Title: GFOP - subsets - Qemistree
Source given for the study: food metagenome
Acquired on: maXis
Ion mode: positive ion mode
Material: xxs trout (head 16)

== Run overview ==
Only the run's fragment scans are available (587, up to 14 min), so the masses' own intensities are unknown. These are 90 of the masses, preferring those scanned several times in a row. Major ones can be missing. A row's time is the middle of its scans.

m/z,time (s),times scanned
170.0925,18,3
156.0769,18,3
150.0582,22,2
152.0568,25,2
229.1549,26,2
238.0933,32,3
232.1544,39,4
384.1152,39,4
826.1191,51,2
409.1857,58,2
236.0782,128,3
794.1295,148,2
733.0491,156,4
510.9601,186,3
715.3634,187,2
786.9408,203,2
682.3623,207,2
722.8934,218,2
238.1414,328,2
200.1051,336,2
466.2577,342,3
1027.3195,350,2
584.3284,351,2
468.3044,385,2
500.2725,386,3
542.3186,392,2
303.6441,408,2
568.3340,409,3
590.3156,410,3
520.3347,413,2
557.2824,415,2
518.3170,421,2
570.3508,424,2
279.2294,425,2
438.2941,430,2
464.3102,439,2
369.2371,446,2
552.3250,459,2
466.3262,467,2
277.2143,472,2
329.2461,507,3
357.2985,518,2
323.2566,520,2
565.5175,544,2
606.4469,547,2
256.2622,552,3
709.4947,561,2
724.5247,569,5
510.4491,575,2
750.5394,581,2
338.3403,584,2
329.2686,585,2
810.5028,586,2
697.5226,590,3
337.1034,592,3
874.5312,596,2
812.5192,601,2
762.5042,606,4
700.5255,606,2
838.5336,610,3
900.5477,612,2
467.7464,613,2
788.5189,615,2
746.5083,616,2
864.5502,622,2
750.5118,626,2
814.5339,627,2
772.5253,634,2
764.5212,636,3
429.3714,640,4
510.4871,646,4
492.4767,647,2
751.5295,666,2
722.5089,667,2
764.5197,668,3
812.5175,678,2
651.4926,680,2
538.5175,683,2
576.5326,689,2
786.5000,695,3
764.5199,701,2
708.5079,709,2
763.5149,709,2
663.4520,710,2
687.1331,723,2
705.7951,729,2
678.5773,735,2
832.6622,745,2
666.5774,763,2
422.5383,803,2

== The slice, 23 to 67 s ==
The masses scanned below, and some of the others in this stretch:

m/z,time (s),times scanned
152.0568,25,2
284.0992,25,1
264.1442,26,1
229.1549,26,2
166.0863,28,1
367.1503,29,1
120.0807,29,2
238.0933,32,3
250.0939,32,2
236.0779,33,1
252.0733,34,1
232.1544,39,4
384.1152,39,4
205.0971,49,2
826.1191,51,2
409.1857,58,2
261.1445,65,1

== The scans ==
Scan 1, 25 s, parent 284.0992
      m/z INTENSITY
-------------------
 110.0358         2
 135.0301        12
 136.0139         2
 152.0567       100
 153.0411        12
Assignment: Likely Guanosine, Nc1nc2c(ncn2C2OC(CO)C(O)C2O)c(=O)[nH]1 (C10H13N5O5, [M+H]+).
Chance of each structure for C10H13N5O5 [M+H]+:
- Guanosine, Nc1nc2c(ncn2C2OC(CO)C(O)C2O)c(=O)[nH]1 (0.74)
- other (0.26)
Peak assignments:
- 135.0301 C5H3N4O+ (loss of C5H11NO4)
- 152.0567 C5H6N5O+ protonated guanine

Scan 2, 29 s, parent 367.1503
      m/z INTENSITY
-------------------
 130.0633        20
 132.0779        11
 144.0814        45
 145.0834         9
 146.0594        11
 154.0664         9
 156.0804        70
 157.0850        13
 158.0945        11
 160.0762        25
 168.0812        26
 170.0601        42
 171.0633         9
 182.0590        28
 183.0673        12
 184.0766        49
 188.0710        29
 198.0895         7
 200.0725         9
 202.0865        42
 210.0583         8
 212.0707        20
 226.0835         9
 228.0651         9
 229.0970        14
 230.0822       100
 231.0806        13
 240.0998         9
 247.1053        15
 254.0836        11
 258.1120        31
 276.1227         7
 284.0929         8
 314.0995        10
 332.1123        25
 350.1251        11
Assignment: Mass differences fit NH3 to 350.1251, H2O + NH3 to 332.1123. Tentative formulas, best first: C14H27N2O7S+, score 0.45. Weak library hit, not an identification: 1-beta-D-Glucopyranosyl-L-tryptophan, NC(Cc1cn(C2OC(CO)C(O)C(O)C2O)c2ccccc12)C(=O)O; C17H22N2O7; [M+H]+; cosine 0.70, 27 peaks.

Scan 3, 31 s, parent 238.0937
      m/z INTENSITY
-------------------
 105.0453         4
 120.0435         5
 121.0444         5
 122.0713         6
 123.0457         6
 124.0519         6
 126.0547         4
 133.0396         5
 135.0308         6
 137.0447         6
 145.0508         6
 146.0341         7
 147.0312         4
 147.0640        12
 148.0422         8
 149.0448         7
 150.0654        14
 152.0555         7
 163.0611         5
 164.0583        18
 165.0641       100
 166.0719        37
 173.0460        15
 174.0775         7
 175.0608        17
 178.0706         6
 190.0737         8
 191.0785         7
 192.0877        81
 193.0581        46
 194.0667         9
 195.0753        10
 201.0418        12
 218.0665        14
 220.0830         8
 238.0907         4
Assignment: [M+H]+ of C9H11N5O3. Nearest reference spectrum Sepiapterin, CC(O)C(=O)C1=Nc2c(O)nc(=N)[nH]c2NC1; the fit is partial, so an isomer is as likely.
Peak assignments:
- 105.0453 C6H5N2+ (loss of C3H7N3O3)
- 150.0654 C7H8N3O+ (loss of C2H4N2O2)
- 165.0641 C8H9N2O2+ (loss of CH3N3O)
- 166.0719 C6H8N5O+ (loss of C3H4O2)
- 175.0608 C8H7N4O+ (loss of CH5NO2)
- 178.0706 C7H8N5O+ (loss of C2H4O2)
- 192.0877 C8H10N5O+ (loss of CH2O2)
- 220.0830 C9H10N5O2+ (loss of H2O)
- 238.0907 C9H12N5O3+ precursor

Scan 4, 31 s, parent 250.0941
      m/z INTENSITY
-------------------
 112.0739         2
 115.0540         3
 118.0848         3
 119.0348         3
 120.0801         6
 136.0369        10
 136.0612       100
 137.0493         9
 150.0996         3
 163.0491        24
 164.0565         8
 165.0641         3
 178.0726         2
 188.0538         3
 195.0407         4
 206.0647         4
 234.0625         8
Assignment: C10H12N5O3+; most likely C10H11N5O3 as [M+H]+. No structure assigned.
Chance of each structure for C10H11N5O3 [M+H]+:
- Nc1ncnc2c1ncn2C1OC(CO)C=C1O (0.10)
- Nc1ncnc2c1ncn2C1C=C(O)C(CO)O1 (in silico) (0.06)
- Nc1ncnc2c1ncn2C1OC(CO)C2OC21 (0.03)
- other (0.81)
Peak assignments:
- 120.0801 C8H10N+ (loss of C2H2N4O3)
- 136.0612 C5H6N5+ (loss of C5H6O3)
- 163.0491 C8H7N2O2+ (loss of C2H5N3O)
- 164.0565 C6H6N5O+ (loss of C4H6O2)
- 206.0647 C8H8N5O2+ (loss of C2H4O)
- 234.0625 C9H8N5O3+ (loss of CH4)

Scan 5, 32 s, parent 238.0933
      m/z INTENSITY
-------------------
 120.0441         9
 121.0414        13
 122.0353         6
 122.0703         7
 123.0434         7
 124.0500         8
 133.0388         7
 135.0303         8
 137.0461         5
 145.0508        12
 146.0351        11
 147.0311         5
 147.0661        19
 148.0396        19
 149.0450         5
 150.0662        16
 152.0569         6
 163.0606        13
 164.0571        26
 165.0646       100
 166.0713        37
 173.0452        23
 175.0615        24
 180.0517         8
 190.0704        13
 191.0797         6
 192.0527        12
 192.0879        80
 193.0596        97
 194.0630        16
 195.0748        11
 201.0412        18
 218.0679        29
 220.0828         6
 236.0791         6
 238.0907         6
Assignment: Tentatively Sepiapterin, CC(O)C(=O)C1=Nc2c([nH]c(N)nc2=O)NC1 or a related isomer (C9H11N5O3, [M+H]+).
Chance of each structure for C9H11N5O3 [M+H]+:
- Sepiapterin, CC(O)C(=O)C1=Nc2c([nH]c(N)nc2=O)NC1 (0.45)
- 7-[(1R,2S)-1,2-dihydroxypropyl]-2-imino-4aH-pteridin-4-one, CC(O)C(O)C1=NC2=NC(=N)NC(=O)C2N=C1 (0.15)
- other (0.40)
Peak assignments:
- 120.0441 C7H6NO+ (loss of C2H6N4O2)
- 122.0353 C5H4N3O+ (loss of C4H8N2O2)
- 122.0703 C6H8N3+ (loss of C3H4N2O3)
- 124.0500 C5H6N3O+ (loss of C4H6N2O2)
- 133.0388 C7H5N2O+ (loss of C2H7N3O2)
- 135.0303 C5H3N4O+ (loss of C4H9NO2)
- 137.0461 C5H5N4O+ (loss of C4H7NO2)
- 145.0508 C7H5N4+ (loss of C2H7NO3)
- 146.0351 C7H4N3O+ (loss of C2H8N2O2)
- 147.0661 C7H7N4+ (loss of C2H5NO3)
- 150.0662 C7H8N3O+ (loss of C2H4N2O2)
- 152.0569 C5H6N5O+ (loss of C4H6O2)
- 163.0606 C7H7N4O+ (loss of C2H5NO2)
- 165.0646 C8H9N2O2+ (loss of CH3N3O)
- 166.0713 C6H8N5O+ (loss of C3H4O2)
- 173.0452 C8H5N4O+
- 175.0615 C8H7N4O+ (loss of CH5NO2)
- 180.0517 C6H6N5O2+ (loss of C3H6O)
- 190.0704 C8H8N5O+ (loss of CH4O2)
- 192.0879 C8H10N5O+ (loss of CH2O2)
- 220.0828 C9H10N5O2+ (loss of H2O)
- 238.0907 C9H12N5O3+ precursor

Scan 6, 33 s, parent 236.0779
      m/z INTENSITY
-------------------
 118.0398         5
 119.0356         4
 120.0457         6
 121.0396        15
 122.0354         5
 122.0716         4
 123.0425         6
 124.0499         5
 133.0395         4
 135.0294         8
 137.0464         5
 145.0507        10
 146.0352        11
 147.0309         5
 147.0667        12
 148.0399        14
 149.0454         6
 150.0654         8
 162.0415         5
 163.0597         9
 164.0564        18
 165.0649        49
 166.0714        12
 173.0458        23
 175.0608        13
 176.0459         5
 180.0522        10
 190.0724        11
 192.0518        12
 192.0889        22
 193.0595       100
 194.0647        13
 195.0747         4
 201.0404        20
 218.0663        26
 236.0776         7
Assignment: C9H10N5O3+; most likely C9H9N5O3 as [M+H]+. No structure assigned. Likely class: Pteridines and derivatives.
Chance of each structure for C9H9N5O3 [M+H]+:
- 2-amino-6-(1-hydroxy-2-oxopropyl)-3H-pteridin-4-one, CC(=O)C(O)c1cnc2nc(N)[nH]c(=O)c2n1 (0.29)
- other (0.71)
Peak assignments:
- 118.0398 C6H4N3+ (loss of C3H6N2O3)
- 119.0356 C5H3N4+ (loss of C4H7NO3)
- 121.0396 C6H5N2O+ (loss of C3H5N3O2)
- 122.0354 C5H4N3O+ (loss of C4H6N2O2)
- 124.0499 C5H6N3O+ (loss of C4H4N2O2)
- 135.0294 C5H3N4O+ (loss of C4H7NO2)
- 145.0507 C7H5N4+ (loss of C2H5NO3)
- 146.0352 C7H4N3O+ (loss of C2H6N2O2)
- 147.0667 C7H7N4+ (loss of C2H3NO3)
- 150.0654 C7H8N3O+ (loss of C2H2N2O2)
- 163.0597 C7H7N4O+ (loss of C2H3NO2)
- 164.0564 C6H6N5O+ (loss of C3H4O2)
- 165.0649 C8H9N2O2+ (loss of CHN3O)
- 166.0714 C6H8N5O+ (loss of C3H2O2)
- 173.0458 C8H5N4O+ (loss of CH5NO2)
- 175.0608 C8H7N4O+ (loss of CH3NO2)
- 176.0459 C8H6N3O2+ (loss of CH4N2O)
- 190.0724 C8H8N5O+ (loss of CH2O2)
- 192.0889 C8H10N5O+ (loss of CO2)
- 201.0404 C9H5N4O2+ (loss of H2O + NH3)
- 218.0663 C9H8N5O2+ (loss of H2O)
- 236.0776 C9H10N5O3+ precursor

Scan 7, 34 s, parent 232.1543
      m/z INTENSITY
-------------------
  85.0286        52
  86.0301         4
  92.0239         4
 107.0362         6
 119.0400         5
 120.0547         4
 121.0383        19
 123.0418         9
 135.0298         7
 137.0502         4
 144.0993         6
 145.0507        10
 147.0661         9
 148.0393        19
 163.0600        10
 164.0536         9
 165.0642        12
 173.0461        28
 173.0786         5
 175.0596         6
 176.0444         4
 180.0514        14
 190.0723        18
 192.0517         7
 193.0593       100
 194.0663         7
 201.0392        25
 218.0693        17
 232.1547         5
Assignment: CAR 4:0, C11H21NO4, [M+H]+; acylcarnitine by its class-specific fragments. The spectrum gives chain length, not branching or attachment site.
Peak assignments:
- 85.0286 C4H5O2+ (loss of C7H17NO2)
- 123.0418 C7H7O2+
- 144.0993 C7H14NO2+ (loss of C4H8O2)
- 147.0661 C6H11O4+ (loss of C5H11N)
- 173.0786 C8H13O4+ (loss of C3H9N)
- 232.1547 C11H22NO4+ precursor

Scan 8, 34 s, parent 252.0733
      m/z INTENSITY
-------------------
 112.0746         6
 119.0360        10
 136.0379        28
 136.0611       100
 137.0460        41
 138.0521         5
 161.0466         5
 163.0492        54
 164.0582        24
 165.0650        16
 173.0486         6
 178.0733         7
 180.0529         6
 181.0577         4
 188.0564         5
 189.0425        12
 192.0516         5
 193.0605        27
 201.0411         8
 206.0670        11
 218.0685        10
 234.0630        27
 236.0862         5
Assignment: Mass differences fit H2O to 234.0630, CH2O2 to 206.0670. Tentative formulas, best first: C8H15ClN3O4+, score 0.13.

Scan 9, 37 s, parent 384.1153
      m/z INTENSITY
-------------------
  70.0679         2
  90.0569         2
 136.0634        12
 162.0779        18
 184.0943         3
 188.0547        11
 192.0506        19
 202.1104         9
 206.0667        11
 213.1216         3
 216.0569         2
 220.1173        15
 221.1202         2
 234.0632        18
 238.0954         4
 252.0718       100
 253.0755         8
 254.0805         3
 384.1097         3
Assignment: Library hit: S-N6-succinyladenosine; C14H17N5O8; [M+H]+; O=C(O)CC(Nc1ncnc2c1ncn2C1OC(CO)C(O)C1O)C(=O)O. (Nucleosides, nucleotides, and analogues > Purine nucleosides).
Peak assignments:
- 234.0632 C9H8N5O3+ (loss of C5H10O5)
- 252.0718 C9H10N5O4+ (*n1cnc2c(NC(CC(=O)O)C(=O)O)ncnc21)
- 384.1097 C14H18N5O8+ precursor

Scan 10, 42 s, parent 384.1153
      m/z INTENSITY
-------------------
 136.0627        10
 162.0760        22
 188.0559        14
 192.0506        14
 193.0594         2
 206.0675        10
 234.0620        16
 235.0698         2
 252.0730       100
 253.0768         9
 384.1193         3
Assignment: [M+H]+ of S-N6-succinyladenosine (C14H17N5O8); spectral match. O=C(O)CC(Nc1ncnc2c1ncn2C1OC(CO)C(O)C1O)C(=O)O A positional isomer or stereoisomer could give the same spectrum.
Peak assignments:
- 252.0730 C9H10N5O4+ (*n1cnc2c(NC(CC(=O)O)C(=O)O)ncnc21)

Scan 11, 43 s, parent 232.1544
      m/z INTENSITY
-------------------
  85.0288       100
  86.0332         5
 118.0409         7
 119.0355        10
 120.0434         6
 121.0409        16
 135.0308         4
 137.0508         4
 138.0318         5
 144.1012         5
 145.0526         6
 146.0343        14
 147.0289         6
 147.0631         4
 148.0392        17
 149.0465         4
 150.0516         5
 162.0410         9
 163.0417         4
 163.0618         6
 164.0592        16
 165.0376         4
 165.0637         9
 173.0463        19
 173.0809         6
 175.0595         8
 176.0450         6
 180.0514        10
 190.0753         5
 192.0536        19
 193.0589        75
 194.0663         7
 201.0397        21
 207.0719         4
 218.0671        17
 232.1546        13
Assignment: Ion formula C11H22NO4+; adduct and structure open. This scan alone may not settle the call. Some main peaks are unassigned, so the spectrum may be mixed.

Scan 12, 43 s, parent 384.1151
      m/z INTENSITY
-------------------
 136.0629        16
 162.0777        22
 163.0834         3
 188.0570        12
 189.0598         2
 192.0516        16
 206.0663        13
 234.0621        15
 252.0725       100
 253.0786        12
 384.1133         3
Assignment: Level 2: S-N6-succinyladenosine | C14H17N5O8 | [M+H]+ | O=C(O)CC(Nc1ncnc2c1ncn2C1OC(CO)C(O)C1O)C(=O)O.
Peak assignments:
- 162.0777 C7H8N5+
- 252.0725 C9H10N5O4+ (*n1cnc2c(NC(CC(=O)O)C(=O)O)ncnc21)
- 384.1133 C14H18N5O8+ precursor

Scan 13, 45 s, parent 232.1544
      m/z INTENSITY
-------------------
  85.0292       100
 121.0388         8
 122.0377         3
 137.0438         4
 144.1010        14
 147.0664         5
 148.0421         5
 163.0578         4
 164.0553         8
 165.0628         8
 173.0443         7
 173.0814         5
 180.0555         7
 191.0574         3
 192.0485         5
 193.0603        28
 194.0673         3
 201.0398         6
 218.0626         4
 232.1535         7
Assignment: Ion formula C11H22NO4+; adduct and structure open.
Peak assignments:
- 85.0292 C4H5O2+ (loss of C7H17NO2)
- 144.1010 C7H14NO2+ (loss of C4H8O2)
- 173.0814 C8H13O4+ (loss of C3H9N)
- 232.1535 C11H22NO4+ precursor

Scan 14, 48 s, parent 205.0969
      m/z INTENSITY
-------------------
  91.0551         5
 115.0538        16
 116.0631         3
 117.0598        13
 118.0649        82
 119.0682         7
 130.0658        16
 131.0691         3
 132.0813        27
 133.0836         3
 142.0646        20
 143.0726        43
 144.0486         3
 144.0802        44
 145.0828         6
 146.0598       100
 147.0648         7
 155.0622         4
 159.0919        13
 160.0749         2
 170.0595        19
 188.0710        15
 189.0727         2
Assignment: [M+H]+ of Tryptophan (C11H12N2O2); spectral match. c12ccccc1c(CC(N)C(=O)O)c[nH]2 Isomers are not excluded.
Peak assignments:
- 91.0551 C7H7+ (loss of C4H6N2O2)
- 115.0538 C9H7+ (loss of C2H6N2O2)
- 118.0649 C8H8N+ (*c1c[nH]c2ccccc12)
- 130.0658 C9H8N+ indolylmethyl (quinolinium)
- 132.0813 C9H10N+ (*Cc1c[nH]c2ccccc12)
- 142.0646 C10H8N+ (loss of CH5NO2)
- 144.0802 C10H10N+ (loss of CH3NO2)
- 146.0598 C9H8NO+ (loss of C2H5NO)
- 159.0919 C10H11N2+ tryptophan immonium
- 170.0595 C11H8NO+ (loss of H2O + NH3)
- 188.0710 C11H10NO2+ (loss of NH3)

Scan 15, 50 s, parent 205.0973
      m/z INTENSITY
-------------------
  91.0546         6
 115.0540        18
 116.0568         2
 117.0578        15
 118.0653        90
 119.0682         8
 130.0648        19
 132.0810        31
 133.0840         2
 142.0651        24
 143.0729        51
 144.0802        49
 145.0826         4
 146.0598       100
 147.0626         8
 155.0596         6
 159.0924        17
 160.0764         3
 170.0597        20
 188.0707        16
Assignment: Tryptophan, C11H12N2O2, [M+H]+, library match (level 2). SMILES NC(Cc1c[nH]c2ccccc12)C(=O)O. Belongs to Organoheterocyclic compounds > Indoles and derivatives.
Peak assignments:
- 91.0546 C7H7+ (loss of C4H6N2O2)
- 115.0540 C9H7+ (loss of C2H6N2O2)
- 118.0653 C8H8N+ (*c1c[nH]c2ccccc12)
- 130.0648 C9H8N+ indolylmethyl (quinolinium)
- 132.0810 C9H10N+ (*Cc1c[nH]c2ccccc12)
- 142.0651 C10H8N+ (loss of CH5NO2)
- 144.0802 C10H10N+ (loss of CH3NO2)
- 146.0598 C9H8NO+ (loss of C2H5NO)
- 159.0924 C10H11N2+ tryptophan immonium
- 170.0597 C11H8NO+ (loss of H2O + NH3)
- 188.0707 C11H10NO2+ (loss of NH3)

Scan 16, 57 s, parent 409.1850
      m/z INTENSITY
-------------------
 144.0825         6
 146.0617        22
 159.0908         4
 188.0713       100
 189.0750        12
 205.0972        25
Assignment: Ion formula C22H25N4O4+; adduct and structure open. Likely class: Indoles and derivatives.
Peak assignments:
- 188.0713 C11H10NO2+
- 205.0972 C11H13N2O2+

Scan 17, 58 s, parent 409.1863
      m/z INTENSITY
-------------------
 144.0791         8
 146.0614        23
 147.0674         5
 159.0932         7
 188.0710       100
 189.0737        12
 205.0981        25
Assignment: Ion formula C22H25N4O4+; adduct and structure open. Likely class: Indoles and derivatives.
Peak assignments:
- 144.0791 C10H10N+
- 188.0710 C11H10NO2+

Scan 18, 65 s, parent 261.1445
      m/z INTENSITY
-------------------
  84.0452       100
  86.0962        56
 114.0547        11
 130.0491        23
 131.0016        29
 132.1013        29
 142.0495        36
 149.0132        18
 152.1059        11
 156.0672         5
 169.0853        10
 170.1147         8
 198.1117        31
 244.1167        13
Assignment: Likely gamma-Glutamylleucine, CC(C)CC(NC(=O)CCC(N)C(=O)O)C(=O)O or a close isomer (C11H20N2O5, [M+H]+). Likely class: Carboxylic acids and derivatives.
Chance of each structure for C11H20N2O5 [M+H]+:
- gamma-Glutamylleucine, CC(C)CC(NC(=O)CCC(N)C(=O)O)C(=O)O (0.47)
- gamma-Glu-Ile, CCC(C)C(NC(=O)CCC(N)C(=O)O)C(=O)O (0.05)
- CC(C)CC(NC(CCC(N)=O)C(=O)O)C(=O)O (0.04)
- Glu-Leu, CC(C)CC(NC(=O)C(N)CCC(=O)O)C(=O)O (0.03)
- other (0.41)
Peak assignments:
- 84.0452 C4H6NO+ (loss of C7H15NO4)
- 86.0962 C5H12N+ (loss of C6H9NO5)
- 114.0547 C5H8NO2+ (loss of C6H13NO3)
- 130.0491 C5H8NO3+ (loss of C6H13NO2)
- 132.1013 C6H14NO2+ (loss of C5H7NO3)
- 142.0495 C6H8NO3+ (loss of C5H13NO2)
- 152.1059 C9H14NO+ (loss of C2H7NO4)
- 169.0853 C9H13O3+ (loss of C2H8N2O2)
- 170.1147 C9H16NO2+ (loss of C2H5NO3)
- 198.1117 C10H16NO3+ (loss of CH5NO2)
- 244.1167 C11H18NO5+ (loss of NH3)

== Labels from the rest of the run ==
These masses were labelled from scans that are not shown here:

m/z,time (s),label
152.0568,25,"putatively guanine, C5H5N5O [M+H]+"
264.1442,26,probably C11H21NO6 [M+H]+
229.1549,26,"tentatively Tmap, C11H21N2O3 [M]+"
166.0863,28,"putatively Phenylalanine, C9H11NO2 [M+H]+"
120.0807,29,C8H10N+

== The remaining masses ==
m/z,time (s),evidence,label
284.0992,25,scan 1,"likely Guanosine, C10H13N5O5 [M+H]+"
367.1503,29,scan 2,unlabelled
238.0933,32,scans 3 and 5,"tentatively Sepiapterin or an isomer, C9H11N5O3 [M+H]+"
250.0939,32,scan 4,probably C10H11N5O3 [M+H]+
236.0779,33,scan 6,probably C9H9N5O3 [M+H]+
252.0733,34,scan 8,unlabelled
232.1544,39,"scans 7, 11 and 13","CAR 4:0, C11H21NO4 [M+H]+"
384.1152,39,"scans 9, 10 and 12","putatively S-N6-succinyladenosine, C14H17N5O8 [M+H]+"
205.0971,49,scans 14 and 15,"putatively Tryptophan, C11H12N2O2 [M+H]+"
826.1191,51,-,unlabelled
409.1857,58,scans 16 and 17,C22H25N4O4+
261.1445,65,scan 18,"likely gamma-Glutamylleucine or an isomer, C11H20N2O5 [M+H]+"